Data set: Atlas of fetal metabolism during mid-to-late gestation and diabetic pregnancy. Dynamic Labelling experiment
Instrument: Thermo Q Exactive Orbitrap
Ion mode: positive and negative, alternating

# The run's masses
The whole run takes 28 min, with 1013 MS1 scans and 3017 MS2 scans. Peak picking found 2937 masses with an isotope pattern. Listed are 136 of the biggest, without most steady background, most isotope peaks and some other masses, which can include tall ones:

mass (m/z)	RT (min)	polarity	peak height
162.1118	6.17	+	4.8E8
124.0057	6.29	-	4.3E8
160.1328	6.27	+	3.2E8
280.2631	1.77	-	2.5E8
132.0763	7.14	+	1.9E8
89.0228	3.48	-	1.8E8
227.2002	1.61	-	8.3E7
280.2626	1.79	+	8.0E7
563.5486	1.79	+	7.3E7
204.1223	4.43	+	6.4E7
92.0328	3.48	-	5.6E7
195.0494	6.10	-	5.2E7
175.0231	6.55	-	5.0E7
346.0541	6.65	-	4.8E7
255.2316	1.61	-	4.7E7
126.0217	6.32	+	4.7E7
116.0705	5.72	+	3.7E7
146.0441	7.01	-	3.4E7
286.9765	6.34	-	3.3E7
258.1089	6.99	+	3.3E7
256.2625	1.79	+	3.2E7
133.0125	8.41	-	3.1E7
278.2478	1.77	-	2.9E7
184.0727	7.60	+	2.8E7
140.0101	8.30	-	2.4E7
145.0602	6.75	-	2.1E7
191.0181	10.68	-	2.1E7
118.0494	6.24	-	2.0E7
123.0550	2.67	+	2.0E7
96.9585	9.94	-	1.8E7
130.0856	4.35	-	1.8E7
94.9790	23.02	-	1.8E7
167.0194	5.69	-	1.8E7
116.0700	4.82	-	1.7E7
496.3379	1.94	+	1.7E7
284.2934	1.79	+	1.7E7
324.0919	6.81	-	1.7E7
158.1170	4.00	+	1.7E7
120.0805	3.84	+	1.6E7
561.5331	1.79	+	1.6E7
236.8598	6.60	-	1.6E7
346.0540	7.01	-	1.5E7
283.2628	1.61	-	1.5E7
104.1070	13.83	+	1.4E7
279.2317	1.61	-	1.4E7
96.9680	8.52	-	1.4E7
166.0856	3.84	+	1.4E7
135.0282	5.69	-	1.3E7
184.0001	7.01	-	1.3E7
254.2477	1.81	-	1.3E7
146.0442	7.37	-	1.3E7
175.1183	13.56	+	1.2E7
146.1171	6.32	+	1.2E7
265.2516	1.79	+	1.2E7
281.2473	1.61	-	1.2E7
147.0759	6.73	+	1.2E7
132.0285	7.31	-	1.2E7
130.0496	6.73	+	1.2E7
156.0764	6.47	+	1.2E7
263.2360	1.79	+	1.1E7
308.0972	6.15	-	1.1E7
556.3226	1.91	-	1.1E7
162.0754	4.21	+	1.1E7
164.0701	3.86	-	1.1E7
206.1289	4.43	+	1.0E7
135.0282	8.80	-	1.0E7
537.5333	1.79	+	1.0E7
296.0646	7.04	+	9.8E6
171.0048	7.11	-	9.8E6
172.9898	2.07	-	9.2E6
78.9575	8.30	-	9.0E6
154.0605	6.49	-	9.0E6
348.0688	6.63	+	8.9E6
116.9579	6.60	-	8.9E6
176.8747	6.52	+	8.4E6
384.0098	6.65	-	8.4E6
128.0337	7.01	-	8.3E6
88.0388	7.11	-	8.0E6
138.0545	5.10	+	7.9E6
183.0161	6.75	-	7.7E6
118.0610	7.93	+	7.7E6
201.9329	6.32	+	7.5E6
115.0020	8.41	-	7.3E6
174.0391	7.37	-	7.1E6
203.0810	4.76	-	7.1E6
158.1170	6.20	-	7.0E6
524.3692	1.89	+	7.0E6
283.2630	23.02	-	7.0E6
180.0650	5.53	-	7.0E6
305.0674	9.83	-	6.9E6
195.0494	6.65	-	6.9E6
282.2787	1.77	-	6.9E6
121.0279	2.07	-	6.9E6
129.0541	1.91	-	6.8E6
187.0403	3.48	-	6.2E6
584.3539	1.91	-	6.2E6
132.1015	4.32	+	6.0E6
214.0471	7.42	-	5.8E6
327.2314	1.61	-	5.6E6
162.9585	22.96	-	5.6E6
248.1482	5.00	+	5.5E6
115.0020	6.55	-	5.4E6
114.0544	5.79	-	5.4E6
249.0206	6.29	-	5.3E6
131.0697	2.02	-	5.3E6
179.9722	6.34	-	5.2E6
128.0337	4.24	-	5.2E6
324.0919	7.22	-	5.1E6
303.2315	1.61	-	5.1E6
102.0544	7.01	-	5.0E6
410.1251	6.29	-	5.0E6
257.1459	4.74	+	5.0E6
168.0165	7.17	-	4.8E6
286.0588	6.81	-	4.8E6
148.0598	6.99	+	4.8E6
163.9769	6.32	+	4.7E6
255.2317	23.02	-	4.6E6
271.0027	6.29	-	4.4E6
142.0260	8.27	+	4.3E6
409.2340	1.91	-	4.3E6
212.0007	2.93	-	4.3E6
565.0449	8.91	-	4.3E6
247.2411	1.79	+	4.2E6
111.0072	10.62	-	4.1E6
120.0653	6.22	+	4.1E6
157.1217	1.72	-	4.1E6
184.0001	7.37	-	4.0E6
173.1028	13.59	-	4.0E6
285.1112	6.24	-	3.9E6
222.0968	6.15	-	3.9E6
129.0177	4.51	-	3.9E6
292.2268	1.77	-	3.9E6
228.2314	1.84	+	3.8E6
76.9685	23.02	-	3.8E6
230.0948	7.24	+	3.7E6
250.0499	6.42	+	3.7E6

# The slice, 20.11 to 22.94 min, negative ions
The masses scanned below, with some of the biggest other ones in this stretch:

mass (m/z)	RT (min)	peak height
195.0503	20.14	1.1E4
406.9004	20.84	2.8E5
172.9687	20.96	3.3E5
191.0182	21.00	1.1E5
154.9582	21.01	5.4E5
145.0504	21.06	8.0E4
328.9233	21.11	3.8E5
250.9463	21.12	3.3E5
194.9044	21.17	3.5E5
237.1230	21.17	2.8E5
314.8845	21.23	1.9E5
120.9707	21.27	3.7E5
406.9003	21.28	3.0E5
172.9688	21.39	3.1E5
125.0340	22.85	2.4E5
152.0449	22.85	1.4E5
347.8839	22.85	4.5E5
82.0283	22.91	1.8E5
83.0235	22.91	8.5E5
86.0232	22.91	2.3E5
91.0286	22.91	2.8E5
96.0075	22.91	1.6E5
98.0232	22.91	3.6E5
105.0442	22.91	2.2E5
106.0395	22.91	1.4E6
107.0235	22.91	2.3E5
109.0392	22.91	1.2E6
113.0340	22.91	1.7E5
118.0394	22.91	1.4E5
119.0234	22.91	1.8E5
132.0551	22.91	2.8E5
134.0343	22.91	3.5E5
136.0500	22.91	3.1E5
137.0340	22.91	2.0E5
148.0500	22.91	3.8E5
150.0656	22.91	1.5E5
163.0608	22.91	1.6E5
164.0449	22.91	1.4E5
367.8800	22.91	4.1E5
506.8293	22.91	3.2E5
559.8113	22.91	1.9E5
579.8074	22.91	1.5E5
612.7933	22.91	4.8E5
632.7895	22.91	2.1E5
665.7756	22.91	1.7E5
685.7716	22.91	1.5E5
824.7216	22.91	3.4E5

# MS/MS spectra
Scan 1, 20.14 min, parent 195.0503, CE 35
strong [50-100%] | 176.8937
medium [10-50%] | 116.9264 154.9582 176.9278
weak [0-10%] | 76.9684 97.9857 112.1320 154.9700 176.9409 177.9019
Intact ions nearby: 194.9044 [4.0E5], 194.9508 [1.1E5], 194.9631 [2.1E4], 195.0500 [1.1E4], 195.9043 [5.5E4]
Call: Likely inorganic or metal-containing ion. The spectrum may be mixed.

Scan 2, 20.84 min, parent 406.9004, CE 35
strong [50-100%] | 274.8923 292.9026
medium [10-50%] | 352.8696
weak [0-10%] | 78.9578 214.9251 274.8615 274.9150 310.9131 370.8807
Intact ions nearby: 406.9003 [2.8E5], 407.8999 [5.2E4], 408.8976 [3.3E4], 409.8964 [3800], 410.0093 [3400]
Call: Likely inorganic or metal-containing ion.

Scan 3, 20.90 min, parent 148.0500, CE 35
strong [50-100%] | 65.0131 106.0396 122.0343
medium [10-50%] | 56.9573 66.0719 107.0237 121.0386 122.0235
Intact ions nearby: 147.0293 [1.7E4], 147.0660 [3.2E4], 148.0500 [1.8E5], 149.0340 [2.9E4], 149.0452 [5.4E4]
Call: Mass differences fit HCN to 121.0386, C2H2O to 106.0396. No formula scored well. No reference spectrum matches.

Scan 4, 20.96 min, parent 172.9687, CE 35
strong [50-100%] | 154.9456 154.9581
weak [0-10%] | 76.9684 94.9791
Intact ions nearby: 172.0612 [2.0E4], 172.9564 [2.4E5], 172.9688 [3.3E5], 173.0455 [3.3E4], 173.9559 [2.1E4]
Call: Likely inorganic or metal-containing ion. The spectrum may be mixed.

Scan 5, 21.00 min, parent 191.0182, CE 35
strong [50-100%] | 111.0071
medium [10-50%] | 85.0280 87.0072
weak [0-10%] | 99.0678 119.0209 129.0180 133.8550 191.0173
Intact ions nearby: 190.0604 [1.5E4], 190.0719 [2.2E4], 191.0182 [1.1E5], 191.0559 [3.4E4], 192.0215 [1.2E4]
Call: The ion is C6H7O7-. This scan alone may not settle the call. Much of the strong signal is not assigned to this ion.

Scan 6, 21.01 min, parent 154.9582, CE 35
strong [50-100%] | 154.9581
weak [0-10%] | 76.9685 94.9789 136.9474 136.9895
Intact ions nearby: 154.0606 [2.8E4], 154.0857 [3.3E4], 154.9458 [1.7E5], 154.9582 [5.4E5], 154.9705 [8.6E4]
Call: Likely inorganic or metal-containing ion. This scan alone may not settle the call.

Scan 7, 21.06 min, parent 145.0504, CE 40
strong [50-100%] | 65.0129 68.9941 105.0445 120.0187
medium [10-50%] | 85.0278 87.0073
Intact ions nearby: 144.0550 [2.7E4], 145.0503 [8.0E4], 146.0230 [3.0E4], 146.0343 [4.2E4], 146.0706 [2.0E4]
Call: Tentative composition C6H9O4-. This scan alone may not settle the call. Much of the strong signal is not assigned to this ion.

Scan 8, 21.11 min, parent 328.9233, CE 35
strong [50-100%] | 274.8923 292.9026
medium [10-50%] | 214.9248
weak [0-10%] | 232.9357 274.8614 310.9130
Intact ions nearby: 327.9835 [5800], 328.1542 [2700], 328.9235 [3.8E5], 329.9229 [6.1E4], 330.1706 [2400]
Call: Likely inorganic or metal-containing ion.

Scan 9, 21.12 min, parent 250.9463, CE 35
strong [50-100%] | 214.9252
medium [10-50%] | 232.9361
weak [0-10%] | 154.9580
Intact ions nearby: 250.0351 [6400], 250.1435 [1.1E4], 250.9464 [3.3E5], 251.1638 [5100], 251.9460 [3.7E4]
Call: Likely inorganic or metal-containing ion.

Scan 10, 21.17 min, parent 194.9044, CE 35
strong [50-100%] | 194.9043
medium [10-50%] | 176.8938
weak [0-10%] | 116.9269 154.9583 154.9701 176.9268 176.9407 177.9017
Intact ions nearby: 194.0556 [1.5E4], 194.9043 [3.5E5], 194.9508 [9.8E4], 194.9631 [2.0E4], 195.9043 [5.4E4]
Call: Likely inorganic or metal-containing ion.

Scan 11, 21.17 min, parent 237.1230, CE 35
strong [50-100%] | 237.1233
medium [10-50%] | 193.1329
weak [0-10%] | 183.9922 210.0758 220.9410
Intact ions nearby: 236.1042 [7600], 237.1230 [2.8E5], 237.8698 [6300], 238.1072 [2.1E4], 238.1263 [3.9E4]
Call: Tentative composition C12H17N2O3-. This scan alone may not settle the call.

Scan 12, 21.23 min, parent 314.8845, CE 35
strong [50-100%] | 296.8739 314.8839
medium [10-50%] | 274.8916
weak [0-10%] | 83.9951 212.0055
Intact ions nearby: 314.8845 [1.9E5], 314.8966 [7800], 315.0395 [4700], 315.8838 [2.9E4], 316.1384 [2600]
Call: Likely inorganic or metal-containing ion.

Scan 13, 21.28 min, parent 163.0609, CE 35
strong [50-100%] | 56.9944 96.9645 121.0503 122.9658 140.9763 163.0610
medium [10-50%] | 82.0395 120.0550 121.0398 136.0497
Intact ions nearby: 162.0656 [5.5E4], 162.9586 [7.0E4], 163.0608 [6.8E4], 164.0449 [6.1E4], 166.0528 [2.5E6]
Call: Mass differences fit HCN to 136.0497, C2H2O to 121.0503. Tentative composition C7H7N4O-. The call may need more than this one scan. Much of the strong signal is not assigned to this ion. The spectrum may be mixed.

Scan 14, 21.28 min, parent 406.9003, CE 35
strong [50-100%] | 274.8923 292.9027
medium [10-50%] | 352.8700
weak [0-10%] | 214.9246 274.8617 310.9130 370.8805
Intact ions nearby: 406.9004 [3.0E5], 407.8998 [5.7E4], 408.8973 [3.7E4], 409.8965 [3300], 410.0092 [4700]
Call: Likely inorganic or metal-containing ion.

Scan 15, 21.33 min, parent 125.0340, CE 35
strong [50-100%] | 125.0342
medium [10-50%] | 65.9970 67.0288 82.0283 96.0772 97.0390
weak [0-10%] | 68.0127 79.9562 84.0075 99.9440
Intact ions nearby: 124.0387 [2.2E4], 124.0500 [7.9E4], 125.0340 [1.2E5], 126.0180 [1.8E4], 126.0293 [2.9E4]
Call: Mass differences fit CO to 97.0390, HNCO to 82.0283. No formula scored well. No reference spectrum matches.

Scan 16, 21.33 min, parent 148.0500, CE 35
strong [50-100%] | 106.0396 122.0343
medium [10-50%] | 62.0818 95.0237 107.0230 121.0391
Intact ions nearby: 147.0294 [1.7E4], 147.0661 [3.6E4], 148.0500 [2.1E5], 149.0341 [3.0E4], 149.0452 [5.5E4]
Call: Mass differences fit HCN to 121.0391, C2H2O to 106.0396. No formula scored well. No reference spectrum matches.

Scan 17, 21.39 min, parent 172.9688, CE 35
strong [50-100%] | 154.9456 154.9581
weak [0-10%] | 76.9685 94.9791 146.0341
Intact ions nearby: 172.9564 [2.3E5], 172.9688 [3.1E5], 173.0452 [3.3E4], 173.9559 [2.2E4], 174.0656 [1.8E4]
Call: Likely inorganic or metal-containing ion.

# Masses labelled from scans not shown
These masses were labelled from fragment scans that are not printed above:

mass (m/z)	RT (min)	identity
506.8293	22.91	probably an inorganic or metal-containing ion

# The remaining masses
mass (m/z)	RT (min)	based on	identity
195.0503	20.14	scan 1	probably an inorganic or metal-containing ion
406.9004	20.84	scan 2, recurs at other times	probably an inorganic or metal-containing ion (perhaps background, or a peak's tail)
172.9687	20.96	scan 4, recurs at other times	probably an inorganic or metal-containing ion (perhaps background, or a peak's tail)
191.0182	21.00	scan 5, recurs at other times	probably C6H7O7- (the spectrum may be mixed) (perhaps background, or a peak's tail)
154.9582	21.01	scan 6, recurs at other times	probably an inorganic or metal-containing ion (perhaps background, or a peak's tail)
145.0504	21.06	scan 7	tentatively C6H9O4- (the spectrum may be mixed)
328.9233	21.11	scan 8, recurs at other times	probably an inorganic or metal-containing ion (perhaps background, or a peak's tail)
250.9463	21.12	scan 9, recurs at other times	probably an inorganic or metal-containing ion (perhaps background, or a peak's tail)
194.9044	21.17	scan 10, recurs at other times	probably an inorganic or metal-containing ion (perhaps background, or a peak's tail)
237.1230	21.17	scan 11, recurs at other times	tentatively C12H17N2O3- (perhaps background, or a peak's tail)
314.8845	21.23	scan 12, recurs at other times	probably an inorganic or metal-containing ion (perhaps background, or a peak's tail)
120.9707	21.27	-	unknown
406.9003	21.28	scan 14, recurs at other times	probably an inorganic or metal-containing ion (perhaps background, or a peak's tail)
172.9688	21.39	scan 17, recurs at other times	probably an inorganic or metal-containing ion (perhaps background, or a peak's tail)
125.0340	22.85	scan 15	unknown
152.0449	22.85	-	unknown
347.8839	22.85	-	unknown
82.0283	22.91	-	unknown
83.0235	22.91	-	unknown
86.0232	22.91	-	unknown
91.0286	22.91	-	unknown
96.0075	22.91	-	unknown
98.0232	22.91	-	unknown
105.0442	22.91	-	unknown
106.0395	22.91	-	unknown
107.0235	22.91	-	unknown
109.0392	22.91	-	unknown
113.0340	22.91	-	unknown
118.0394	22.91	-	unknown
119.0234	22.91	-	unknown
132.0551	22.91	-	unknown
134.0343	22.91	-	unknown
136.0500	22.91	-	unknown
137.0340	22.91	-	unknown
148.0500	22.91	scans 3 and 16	unknown
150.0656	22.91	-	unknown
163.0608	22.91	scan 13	tentatively C7H7N4O- (the spectrum may be mixed)
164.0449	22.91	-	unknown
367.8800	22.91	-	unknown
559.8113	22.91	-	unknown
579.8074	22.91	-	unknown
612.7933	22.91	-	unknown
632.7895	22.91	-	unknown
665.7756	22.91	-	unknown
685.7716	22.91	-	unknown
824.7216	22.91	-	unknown